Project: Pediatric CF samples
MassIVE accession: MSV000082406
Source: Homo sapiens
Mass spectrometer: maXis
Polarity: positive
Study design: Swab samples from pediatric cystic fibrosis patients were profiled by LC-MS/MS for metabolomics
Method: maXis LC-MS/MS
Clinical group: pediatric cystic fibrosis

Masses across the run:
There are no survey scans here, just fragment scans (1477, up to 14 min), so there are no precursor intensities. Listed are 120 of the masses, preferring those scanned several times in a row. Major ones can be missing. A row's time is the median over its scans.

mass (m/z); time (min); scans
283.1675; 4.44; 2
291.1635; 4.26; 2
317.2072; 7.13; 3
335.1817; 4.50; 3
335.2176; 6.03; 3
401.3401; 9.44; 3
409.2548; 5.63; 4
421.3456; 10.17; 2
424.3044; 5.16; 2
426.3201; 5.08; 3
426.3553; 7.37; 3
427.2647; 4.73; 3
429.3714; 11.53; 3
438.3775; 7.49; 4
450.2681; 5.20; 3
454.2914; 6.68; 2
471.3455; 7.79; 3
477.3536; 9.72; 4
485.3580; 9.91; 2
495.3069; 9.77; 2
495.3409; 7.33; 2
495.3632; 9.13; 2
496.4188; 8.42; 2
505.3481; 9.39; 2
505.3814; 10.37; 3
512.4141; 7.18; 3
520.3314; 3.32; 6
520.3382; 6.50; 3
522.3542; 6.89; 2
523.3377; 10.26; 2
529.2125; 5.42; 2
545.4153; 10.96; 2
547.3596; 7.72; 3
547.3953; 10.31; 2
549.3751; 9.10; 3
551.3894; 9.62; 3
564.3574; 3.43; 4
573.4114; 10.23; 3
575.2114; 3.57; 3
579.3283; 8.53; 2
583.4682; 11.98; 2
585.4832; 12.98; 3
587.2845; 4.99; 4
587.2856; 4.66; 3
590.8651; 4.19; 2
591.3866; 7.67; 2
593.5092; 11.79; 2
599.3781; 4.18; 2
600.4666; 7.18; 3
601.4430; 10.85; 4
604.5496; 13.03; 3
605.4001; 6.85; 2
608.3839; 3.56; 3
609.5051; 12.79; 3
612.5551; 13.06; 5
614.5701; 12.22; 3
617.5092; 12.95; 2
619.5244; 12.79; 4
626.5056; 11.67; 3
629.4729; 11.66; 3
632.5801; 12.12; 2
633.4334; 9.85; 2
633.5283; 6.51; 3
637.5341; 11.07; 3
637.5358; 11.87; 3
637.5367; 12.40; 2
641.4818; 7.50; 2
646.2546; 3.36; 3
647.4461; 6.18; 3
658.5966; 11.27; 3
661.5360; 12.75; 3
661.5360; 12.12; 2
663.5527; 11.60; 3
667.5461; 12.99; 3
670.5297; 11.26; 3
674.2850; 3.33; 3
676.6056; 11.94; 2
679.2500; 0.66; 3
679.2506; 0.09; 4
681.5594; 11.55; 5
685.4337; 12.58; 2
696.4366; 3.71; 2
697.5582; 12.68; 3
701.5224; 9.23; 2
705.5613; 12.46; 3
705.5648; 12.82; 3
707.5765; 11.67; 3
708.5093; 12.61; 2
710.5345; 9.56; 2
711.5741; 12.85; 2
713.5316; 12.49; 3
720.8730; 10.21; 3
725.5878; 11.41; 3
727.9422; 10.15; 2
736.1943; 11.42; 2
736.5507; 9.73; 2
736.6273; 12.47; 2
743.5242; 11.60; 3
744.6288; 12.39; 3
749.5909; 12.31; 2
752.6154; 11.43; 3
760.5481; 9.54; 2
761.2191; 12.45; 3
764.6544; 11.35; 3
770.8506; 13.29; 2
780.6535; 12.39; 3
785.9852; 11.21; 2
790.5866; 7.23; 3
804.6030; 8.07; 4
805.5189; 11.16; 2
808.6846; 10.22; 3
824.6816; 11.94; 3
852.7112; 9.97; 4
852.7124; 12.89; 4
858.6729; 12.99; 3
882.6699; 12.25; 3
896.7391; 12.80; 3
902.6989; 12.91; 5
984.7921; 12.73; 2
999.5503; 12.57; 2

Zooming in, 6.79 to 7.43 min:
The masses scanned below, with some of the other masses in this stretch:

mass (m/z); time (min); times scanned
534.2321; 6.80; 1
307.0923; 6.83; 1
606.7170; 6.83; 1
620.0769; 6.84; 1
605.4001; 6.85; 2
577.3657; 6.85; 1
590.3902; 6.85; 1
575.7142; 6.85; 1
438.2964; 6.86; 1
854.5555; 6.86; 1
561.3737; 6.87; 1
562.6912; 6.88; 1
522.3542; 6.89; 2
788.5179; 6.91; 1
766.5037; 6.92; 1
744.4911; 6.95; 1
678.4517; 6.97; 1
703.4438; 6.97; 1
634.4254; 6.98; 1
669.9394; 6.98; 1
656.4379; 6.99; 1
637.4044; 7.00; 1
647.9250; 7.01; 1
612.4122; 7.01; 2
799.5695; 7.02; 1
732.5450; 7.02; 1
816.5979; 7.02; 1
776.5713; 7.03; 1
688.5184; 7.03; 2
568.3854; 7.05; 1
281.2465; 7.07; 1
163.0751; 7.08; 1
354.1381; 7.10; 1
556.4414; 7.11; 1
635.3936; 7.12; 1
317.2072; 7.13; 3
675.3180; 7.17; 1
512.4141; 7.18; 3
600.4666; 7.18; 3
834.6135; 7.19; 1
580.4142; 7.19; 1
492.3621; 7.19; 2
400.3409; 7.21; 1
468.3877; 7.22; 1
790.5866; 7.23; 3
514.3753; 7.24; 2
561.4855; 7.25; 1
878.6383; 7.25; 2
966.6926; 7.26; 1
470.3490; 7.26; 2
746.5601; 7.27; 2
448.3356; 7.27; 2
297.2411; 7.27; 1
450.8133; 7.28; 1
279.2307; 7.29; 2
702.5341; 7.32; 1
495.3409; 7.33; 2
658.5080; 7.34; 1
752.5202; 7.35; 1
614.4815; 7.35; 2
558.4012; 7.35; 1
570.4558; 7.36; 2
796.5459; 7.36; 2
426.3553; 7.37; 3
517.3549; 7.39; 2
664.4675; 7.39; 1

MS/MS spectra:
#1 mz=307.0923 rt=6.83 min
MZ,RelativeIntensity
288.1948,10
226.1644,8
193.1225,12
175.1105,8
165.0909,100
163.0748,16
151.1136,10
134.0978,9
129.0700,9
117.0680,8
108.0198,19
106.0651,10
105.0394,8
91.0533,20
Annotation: Tentative composition C17H16NaO4+. A better scan would help confirm this. Estimated probability 0.83.
Peaks: m/z 91.0533 C7H7+; m/z 108.0198 C6H4O2+•; m/z 129.0700 C10H9+ (loss of C7H7NaO4); m/z 163.0748 C10H11O2+ (loss of C7H5NaO2); m/z 165.0909 C10H13O2+ (loss of C7H3NaO2)
Chance of each structure for C17H16O4 [M+Na]+: CC(COC(=O)c1ccccc1)OC(=O)c1ccccc1, p=17%; none of these, p=83%

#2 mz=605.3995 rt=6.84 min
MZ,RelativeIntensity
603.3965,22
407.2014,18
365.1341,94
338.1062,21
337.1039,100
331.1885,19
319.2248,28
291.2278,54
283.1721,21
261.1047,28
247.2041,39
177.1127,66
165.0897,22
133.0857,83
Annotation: Low-mass fragments fit 133.0857 C6H13O3+. Often a marker: 133.0857 (polyethylene glycol unit); isomers are possible. No confident formula. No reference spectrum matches.

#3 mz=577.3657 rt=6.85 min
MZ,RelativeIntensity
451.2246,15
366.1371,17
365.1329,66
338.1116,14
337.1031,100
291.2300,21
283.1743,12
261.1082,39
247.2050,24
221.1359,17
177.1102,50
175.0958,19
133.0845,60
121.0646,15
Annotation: Low-mass fragments fit 121.0646 C8H9O+. No confident formula. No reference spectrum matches.

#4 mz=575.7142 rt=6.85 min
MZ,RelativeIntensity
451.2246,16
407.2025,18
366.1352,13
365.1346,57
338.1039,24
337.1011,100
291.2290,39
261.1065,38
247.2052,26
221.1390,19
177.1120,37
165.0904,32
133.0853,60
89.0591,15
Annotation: Low-mass fragments fit 89.0591 C4H9O2+. No confident formula. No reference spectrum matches.

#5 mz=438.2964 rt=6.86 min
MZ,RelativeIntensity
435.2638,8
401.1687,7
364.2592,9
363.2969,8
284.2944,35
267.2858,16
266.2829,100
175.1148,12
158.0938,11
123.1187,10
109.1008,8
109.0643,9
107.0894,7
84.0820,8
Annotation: Tentatively the lipid LPE O-16:1 (C21H44NO6P, [M+H]+). Estimated probability 0.58.
Peaks: m/z 109.0643 C7H9O+; m/z 109.1008 C8H13+; m/z 266.2829 C18H36N+ (loss of C3H9O6P); m/z 284.2944 C18H38NO+ (loss of C3H7O5P); m/z 364.2592 C18H39NO4P+ (loss of C3H6O2)

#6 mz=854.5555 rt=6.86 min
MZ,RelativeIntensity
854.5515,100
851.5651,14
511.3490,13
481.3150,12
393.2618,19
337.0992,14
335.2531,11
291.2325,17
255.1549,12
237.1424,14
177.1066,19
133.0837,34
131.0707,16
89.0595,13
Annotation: Low-mass fragments fit 131.0707 C6H11O3+, 89.0595 C4H9O2+. Often a marker: 89.0595 (polyethylene glycol unit); isomers are possible. No confident formula. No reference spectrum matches.

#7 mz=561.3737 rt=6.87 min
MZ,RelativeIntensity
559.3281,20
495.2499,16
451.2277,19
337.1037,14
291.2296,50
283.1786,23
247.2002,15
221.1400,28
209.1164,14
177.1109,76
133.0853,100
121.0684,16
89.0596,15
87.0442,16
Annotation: Low-mass fragments fit 89.0596 C4H9O2+, 87.0442 C4H7O2+. Often a marker: 89.0596 (polyethylene glycol unit); isomers are possible. No confident formula. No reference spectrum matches.

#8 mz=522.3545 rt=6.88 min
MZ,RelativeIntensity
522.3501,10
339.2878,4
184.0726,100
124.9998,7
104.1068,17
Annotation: Fragments are those of a lysophosphatidylcholine. Mass fits LPC 18:1, C26H52NO7P, as [M+H]+.
Peaks: m/z 104.1068 C5H14NO+; m/z 124.9998 C2H6O4P+; m/z 184.0726 C5H15NO4P+; m/z 339.2878 C21H39O3+ (loss of C5H14NO4P); m/z 522.3501 precursor

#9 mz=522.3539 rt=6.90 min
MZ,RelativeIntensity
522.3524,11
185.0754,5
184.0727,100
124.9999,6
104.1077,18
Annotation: lysophosphatidylcholine; LPC 18:1; C26H52NO7P; [M+H]+.
Peaks: m/z 104.1077 C5H14NO+; m/z 124.9999 C2H6O4P+; m/z 184.0727 C5H15NO4P+; m/z 522.3524 precursor

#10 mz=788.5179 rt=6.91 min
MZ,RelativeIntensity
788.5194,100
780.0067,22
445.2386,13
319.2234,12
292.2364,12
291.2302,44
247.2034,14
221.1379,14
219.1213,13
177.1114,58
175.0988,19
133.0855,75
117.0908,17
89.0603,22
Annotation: Low-mass fragments fit 117.0908 C6H13O2+, 89.0603 C4H9O2+. Often a marker: 89.0603 (polyethylene glycol unit); isomers are possible. No confident formula. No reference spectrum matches.

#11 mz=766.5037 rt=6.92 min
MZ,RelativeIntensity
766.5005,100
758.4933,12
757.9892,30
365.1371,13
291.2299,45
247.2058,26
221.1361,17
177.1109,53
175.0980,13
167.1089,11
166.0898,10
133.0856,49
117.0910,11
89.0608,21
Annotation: Low-mass fragments fit 133.0856 C6H13O3+, 117.0910 C6H13O2+. Often a marker: 133.0856 (polyethylene glycol unit); isomers are possible. No confident formula. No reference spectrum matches.

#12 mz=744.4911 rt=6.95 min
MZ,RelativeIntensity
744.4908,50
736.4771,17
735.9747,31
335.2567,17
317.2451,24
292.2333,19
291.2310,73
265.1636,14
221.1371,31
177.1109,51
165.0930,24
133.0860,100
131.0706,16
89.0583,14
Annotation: Low-mass fragments fit 133.0860 C6H13O3+, 131.0706 C6H11O3+. Often a marker: 133.0860 (polyethylene glycol unit); isomers are possible. No confident formula. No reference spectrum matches.

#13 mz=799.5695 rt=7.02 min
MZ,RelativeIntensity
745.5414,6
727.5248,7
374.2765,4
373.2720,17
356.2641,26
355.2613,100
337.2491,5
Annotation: [M+H]+ of C48H78O9; a weak lead is CC(CCC(=O)OC1CCC2(C)C(C1)CC(O)C1C2CC(O)C2(C)C(C(C)CCC(=O)O)CCC12)C1CCC2C3C(O)CC4CC(O)CCC4(C)C3CC(O)C12C or something close to it. Estimated probability 0.51.
Peaks: m/z 355.2613 C24H35O2+; m/z 373.2720 C24H37O3+; m/z 745.5414 C48H73O6+ (loss of 3 H2O)
Chance of each structure for C48H78O9 [M+H]+: CC(CCC(=O)OC1CCC2(C)C(C1)CC(O)C1C2CC(O)C2(C)C(C(C)CCC(=O)O)CCC12)C1CCC2C3C(O)CC4CC(O)CCC4(C)C3CC(O)C12C, p=22%; CC(CCC(=O)OC(=O)CCC(C)C1CCC2C3C(O)CC4CC(O)CCC4(C)C3CC(O)C12C)C1CCC2C3C(O)CC4CC(O)CCC4(C)C3CC(O)C12C, p=22%; none of these, p=56%

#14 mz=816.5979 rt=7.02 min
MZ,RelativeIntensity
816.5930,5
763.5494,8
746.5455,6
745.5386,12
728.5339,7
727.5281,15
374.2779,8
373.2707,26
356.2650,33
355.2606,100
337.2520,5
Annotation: Comes out with scan 13, and the two masses fit one molecule, C48H78O9, as [M+H]+ there and [M+NH4]+ here. So this ion is probably C48H82NO9+.

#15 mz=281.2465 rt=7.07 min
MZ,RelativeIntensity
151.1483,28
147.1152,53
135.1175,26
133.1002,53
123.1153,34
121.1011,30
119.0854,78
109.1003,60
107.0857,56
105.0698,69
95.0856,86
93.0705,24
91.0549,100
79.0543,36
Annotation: Ion formula C18H33O2+; adduct and structure open. Estimated probability 1.00. Class: Fatty Acyls.
Peaks: m/z 79.0543 C6H7+; m/z 91.0549 C7H7+; m/z 93.0705 C7H9+ (loss of C11H24O2); m/z 95.0856 C7H11+ (loss of C11H22O2); m/z 105.0698 C8H9+; m/z 107.0857 C8H11+ (loss of C10H22O2); m/z 109.1003 C8H13+ (loss of C10H20O2); m/z 119.0854 C9H11+; m/z 121.1011 C9H13+ (loss of C9H20O2); m/z 133.1002 C10H13+; m/z 135.1175 C10H15+ (loss of C8H18O2); m/z 151.1483 C11H19+ (loss of C7H14O2)

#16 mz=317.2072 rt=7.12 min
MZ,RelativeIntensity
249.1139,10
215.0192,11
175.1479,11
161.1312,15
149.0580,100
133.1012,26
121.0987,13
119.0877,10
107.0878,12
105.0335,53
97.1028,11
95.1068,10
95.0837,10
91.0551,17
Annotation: Ion formula C18H30NaO3+; adduct and structure open. This ion alone may not settle the call. Estimated probability 0.93.
Peaks: m/z 105.0335 C7H5O+; m/z 133.1012 C10H13+ (loss of C8H17NaO3); m/z 149.0580 C7H10NaO2+ (loss of C11H20O); m/z 175.1479 C13H19+ (loss of C5H11NaO3)

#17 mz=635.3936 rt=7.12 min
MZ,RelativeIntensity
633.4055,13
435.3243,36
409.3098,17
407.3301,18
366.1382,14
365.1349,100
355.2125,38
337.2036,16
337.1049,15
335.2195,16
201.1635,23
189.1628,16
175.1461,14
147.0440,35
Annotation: Tentative composition C39H55O7+. Estimated probability 0.61.
Peaks: m/z 147.0440 C9H7O2+; m/z 189.1628 C14H21+; m/z 201.1635 C15H21+; m/z 355.2125 C19H31O6+; m/z 407.3301 C29H43O+; m/z 409.3098 C28H41O2+; m/z 435.3243 C30H43O2+
Chance of each structure for C39H54O7 [M+H]+: 3-O-trans-p-coumaroyltormentic acid, CC1CCC2(C(=O)O)CCC3(C)C(=CCC4C5(C)CC(O)C(OC(=O)C=Cc6ccc(O)cc6)C(C)(C)C5CCC43C)C2C1(C)O, p=10%; 3-O-Coumaroylasiatic acid, CC1CCC2(C(=O)O)CCC3(C)C(=CCC4C5(C)CC(O)C(OC(=O)C=Cc6ccc(O)cc6)C(C)(CO)C5CCC43C)C2C1C, p=9%; 3-trans-p-Coumaroylrotundic acid, CC1CCC2(C(=O)O)CCC3(C)C(=CCC4C5(C)CCC(OC(=O)C=Cc6ccc(O)cc6)C(C)(CO)C5CCC43C)C2C1(C)O, p=8%; CC1(C)CCC2(C(=O)O)CCC3(C)C(=CCC4C5(C)CC(O)C(O)C(C)(COC(=O)C=Cc6ccc(O)cc6)C5CCC43C)C2C1, p=8%; none of these, p=65%

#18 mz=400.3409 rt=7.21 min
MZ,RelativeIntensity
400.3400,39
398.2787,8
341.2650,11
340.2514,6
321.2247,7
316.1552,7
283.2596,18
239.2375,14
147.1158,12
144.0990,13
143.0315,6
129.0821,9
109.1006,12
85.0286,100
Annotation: Ion formula C23H46NO4+; adduct and structure open. Estimated probability 1.00. Class: Fatty Acyls.
Peaks: m/z 85.0286 C4H5O2+; m/z 109.1006 C8H13+; m/z 147.1158 C11H15+; m/z 239.2375 C16H31O+ (loss of C7H15NO3); m/z 400.3400 precursor

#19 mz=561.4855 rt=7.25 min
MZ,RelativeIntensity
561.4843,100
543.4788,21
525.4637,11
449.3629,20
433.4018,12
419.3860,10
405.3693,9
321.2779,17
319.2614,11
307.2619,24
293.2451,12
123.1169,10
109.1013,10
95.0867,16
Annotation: Ion formula C36H65O4+; adduct and structure open. Estimated probability 0.93. Class: Fatty Acyls.
Peaks: m/z 109.1013 C8H13+; m/z 123.1169 C9H15+; m/z 307.2619 C20H35O2+; m/z 319.2614 C21H35O2+; m/z 321.2779 C21H37O2+; m/z 419.3860 C28H51O2+ (loss of C8H14O2); m/z 433.4018 C29H53O2+ (loss of C7H12O2); m/z 449.3629 C28H49O4+ (loss of C8H16); m/z 525.4637 C36H61O2+ (loss of 2 H2O); m/z 543.4788 C36H63O3+ (loss of H2O); m/z 561.4843 precursor

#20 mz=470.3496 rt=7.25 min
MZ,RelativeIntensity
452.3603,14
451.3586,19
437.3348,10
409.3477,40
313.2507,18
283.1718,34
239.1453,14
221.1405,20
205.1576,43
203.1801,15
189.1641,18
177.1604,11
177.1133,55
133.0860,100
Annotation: Low-mass fragments fit 133.0860 C6H13O3+. Often a marker: 133.0860 (polyethylene glycol unit); isomers are possible. No confident formula. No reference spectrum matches.

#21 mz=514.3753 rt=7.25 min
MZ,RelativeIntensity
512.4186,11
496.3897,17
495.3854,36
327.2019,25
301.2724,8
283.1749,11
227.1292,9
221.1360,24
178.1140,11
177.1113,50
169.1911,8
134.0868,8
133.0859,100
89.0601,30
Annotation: Low-mass fragments fit 133.0859 C6H13O3+, 89.0601 C4H9O2+. Often a marker: 133.0859 (polyethylene glycol unit), 89.0601 (polyethylene glycol unit); isomers are possible. No confident formula. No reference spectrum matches.

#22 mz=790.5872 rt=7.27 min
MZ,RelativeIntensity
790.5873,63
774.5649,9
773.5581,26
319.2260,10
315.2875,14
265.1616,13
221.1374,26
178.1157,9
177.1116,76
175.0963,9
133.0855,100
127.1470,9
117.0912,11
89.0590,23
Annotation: Tentative composition C39H84NO14+. Estimated probability 0.67.
Peaks: m/z 89.0590 C4H9O2+; m/z 117.0912 C6H13O2+; m/z 127.1470 C9H19+; m/z 133.0855 C6H13O3+; m/z 175.0963 C8H15O4+; m/z 177.1116 C8H17O4+; m/z 221.1374 C10H21O5+; m/z 315.2875 C19H39O3+; m/z 319.2260 C20H31O3+; m/z 773.5581 C39H81O14+ (loss of NH3); m/z 790.5873 precursor
Chance of each structure for C39H80O14 [M+NH4]+: CCCCCCCCCCCCCOCCOCCOCCOCCOCCOCCOCCOCCOCCOCCOCCOCCOCCO, p=22%; CC(C)CCCCCCCCCCOCCOCCOCCOCCOCCOCCOCCOCCOCCOCCOCCOCCOCCO, p=4%; none of these, p=74%

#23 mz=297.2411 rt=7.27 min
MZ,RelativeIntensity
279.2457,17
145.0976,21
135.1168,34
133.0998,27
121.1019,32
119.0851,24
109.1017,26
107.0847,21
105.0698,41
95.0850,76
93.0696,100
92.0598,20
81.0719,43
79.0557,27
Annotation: Ion formula C18H33O3+; adduct and structure open. Estimated probability 0.99.
Peaks: m/z 93.0696 C7H9+; m/z 95.0850 C7H11+; m/z 105.0698 C8H9+; m/z 107.0847 C8H11+ (loss of C10H22O3); m/z 109.1017 C8H13+ (loss of C10H20O3); m/z 119.0851 C9H11+; m/z 121.1019 C9H13+ (loss of C9H20O3); m/z 135.1168 C10H15+ (loss of C8H18O3)

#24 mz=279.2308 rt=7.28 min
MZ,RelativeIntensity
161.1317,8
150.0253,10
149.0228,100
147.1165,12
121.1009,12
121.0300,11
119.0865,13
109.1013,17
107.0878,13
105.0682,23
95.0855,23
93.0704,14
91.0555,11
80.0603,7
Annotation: Ion formula C18H31O2+; adduct and structure open. Some main peaks are unassigned, so the spectrum may be mixed.

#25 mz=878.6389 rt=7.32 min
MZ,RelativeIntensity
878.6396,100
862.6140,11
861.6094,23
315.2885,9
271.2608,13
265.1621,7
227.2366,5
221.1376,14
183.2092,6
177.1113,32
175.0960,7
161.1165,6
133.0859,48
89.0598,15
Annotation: C43H92NO16+; most likely C43H88O16 as [M+NH4]+. No structure assigned. Estimated probability 0.71.
Peaks: m/z 89.0598 C4H9O2+; m/z 133.0859 C6H13O3+; m/z 161.1165 C8H17O3+; m/z 175.0960 C8H15O4+; m/z 177.1113 C8H17O4+; m/z 221.1376 C10H21O5+; m/z 227.2366 C15H31O+; m/z 315.2885 C19H39O3+; m/z 861.6094 C43H89O16+ (loss of NH3); m/z 878.6396 precursor
Chance of each structure for C43H88O16 [M+NH4]+: CCCCCCCCCCCCCOCCOCCOCCOCCOCCOCCOCCOCCOCCOCCOCCOCCOCCOCCOCCO, p=42%; CC(C)CCCCCCCCCCOCCOCCOCCOCCOCCOCCOCCOCCOCCOCCOCCOCCOCCOCCOCCO, p=7%; none of these, p=51%

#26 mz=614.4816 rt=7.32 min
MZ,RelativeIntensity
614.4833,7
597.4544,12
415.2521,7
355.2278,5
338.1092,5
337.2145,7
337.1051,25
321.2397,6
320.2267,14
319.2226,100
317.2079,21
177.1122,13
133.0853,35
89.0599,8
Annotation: Ion formula C31H68NO10+; adduct and structure open. A better scan would help confirm this. Some main peaks are unassigned, so the spectrum may be mixed.

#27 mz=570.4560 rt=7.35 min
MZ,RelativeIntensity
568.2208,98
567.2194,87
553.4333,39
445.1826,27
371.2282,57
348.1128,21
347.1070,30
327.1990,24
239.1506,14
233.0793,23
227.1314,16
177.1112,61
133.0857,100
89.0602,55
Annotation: C29H64NO9+; most likely C29H60O9 as [M+NH4]+. No structure assigned.

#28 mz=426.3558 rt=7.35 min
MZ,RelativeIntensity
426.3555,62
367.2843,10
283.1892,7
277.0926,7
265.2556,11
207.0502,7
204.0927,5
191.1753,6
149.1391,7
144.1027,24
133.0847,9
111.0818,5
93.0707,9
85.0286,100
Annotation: [M+H]+ of CAR 18:1, C25H47NO4 (rule-based lipid annotation).
Peaks: m/z 85.0286 C4H5O2+; m/z 93.0707 C7H9+; m/z 283.1892 C16H27O4+ (loss of C9H21N); m/z 367.2843 C22H39O4+ (loss of C3H9N); m/z 426.3555 precursor

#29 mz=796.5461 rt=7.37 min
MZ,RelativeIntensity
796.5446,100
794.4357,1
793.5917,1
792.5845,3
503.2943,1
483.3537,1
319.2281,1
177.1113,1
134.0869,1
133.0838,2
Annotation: Tentative composition C44H79NO9P+. A better scan would help confirm this.

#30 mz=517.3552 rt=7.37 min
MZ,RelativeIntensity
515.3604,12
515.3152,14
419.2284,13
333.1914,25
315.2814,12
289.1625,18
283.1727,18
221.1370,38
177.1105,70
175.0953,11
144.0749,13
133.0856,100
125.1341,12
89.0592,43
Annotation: Low-mass fragments fit 133.0856 C6H13O3+, 89.0592 C4H9O2+. Often a marker: 133.0856 (polyethylene glycol unit), 89.0592 (polyethylene glycol unit); isomers are possible. No confident formula. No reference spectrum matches.

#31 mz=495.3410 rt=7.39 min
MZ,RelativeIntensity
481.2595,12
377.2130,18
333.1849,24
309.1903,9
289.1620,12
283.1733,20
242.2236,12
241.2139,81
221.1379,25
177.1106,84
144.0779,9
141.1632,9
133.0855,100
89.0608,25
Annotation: Low-mass fragments fit 141.1632 C10H21+. No confident formula. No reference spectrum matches.

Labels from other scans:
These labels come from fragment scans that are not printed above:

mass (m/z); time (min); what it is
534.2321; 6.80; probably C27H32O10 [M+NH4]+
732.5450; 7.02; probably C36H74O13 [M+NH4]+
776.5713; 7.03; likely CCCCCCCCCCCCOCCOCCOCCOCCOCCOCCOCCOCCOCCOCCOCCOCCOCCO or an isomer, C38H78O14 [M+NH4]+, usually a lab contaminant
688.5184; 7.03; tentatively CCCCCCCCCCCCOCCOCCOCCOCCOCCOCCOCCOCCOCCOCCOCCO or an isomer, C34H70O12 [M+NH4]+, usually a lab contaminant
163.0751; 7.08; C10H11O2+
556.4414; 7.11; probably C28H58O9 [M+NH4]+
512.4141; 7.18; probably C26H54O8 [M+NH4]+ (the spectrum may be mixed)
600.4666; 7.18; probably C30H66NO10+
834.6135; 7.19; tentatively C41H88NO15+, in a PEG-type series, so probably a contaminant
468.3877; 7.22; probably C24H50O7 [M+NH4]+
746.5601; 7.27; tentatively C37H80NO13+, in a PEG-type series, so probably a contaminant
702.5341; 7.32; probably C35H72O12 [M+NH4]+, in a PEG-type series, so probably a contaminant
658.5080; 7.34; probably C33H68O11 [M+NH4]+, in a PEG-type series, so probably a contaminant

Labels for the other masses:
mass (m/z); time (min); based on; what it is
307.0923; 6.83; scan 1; tentatively C17H16NaO4+
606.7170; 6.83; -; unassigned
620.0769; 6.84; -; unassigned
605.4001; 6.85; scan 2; unassigned
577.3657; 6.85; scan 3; unassigned
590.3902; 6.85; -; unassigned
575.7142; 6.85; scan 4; unassigned
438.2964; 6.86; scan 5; tentatively LPE O-16:1, C21H44NO6P [M+H]+
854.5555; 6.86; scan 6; unassigned
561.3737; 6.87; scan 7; unassigned
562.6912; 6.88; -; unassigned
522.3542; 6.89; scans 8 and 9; LPC 18:1, C26H52NO7P [M+H]+
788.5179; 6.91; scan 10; unassigned
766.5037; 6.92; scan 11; unassigned
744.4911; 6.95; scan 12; unassigned
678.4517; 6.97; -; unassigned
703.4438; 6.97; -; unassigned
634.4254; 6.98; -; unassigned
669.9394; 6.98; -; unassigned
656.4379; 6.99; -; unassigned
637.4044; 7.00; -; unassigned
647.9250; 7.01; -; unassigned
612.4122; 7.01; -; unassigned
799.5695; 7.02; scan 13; tentatively CC(CCC(=O)OC1CCC2(C)C(C1)CC(O)C1C2CC(O)C2(C)C(C(C)CCC(=O)O)CCC12)C1CCC2C3C(O)CC4CC(O)CCC4(C)C3CC(O)C12C or an isomer, C48H78O9 [M+H]+
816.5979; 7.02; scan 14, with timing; probably [M+NH4]+ of the molecule that gives 799.5695 (C48H78O9)
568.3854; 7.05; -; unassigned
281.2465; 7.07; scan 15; C18H33O2+
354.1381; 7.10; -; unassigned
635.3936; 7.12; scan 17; tentatively C39H55O7+
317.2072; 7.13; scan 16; probably C18H30NaO3+
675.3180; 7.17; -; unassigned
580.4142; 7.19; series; probably an ethoxylated polymer, one of a series 44.026 Da apart in neutral mass
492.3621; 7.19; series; probably an ethoxylated polymer, one of a series 44.026 Da apart in neutral mass
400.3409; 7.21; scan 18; C23H46NO4+
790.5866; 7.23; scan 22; tentatively C39H84NO14+, in a PEG-type series, so probably a contaminant
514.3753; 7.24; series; probably an ethoxylated polymer, one of a series 44.026 Da apart in neutral mass
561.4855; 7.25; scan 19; C36H65O4+
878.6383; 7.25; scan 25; probably C43H88O16 [M+NH4]+, in a PEG-type series, so probably a contaminant
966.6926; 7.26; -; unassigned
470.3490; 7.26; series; probably an ethoxylated polymer, one of a series 44.026 Da apart in neutral mass
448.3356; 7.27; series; probably an ethoxylated polymer, one of a series 44.026 Da apart in neutral mass
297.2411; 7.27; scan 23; C18H33O3+
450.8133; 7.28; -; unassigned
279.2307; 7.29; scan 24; probably C18H31O2+ (the spectrum may be mixed)
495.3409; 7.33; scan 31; unassigned
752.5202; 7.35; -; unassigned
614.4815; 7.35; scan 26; probably C31H68NO10+ (the spectrum may be mixed), in a PEG-type series, so probably a contaminant
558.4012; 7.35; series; probably an ethoxylated polymer, one of a series 44.026 Da apart in neutral mass
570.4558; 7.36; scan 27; probably C29H60O9 [M+NH4]+, in a PEG-type series, so probably a contaminant
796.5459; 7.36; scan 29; tentatively C44H79NO9P+
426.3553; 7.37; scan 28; CAR 18:1, C25H47NO4 [M+H]+
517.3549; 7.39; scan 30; unassigned
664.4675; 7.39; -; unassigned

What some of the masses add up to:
- At 7.02 min, 2 masses probably come from one molecule, tentatively CC(CCC(=O)OC1CCC2(C)C(C1)CC(O)C1C2CC(O)C2(C)C(C(C)CCC(=O)O)CCC12)C1CCC2C3C(O)CC4CC(O)CCC4(C)C3CC(O)C12C or an isomer (C48H78O9): 799.5695 [M+H]+ and 816.5979 [M+NH4]+.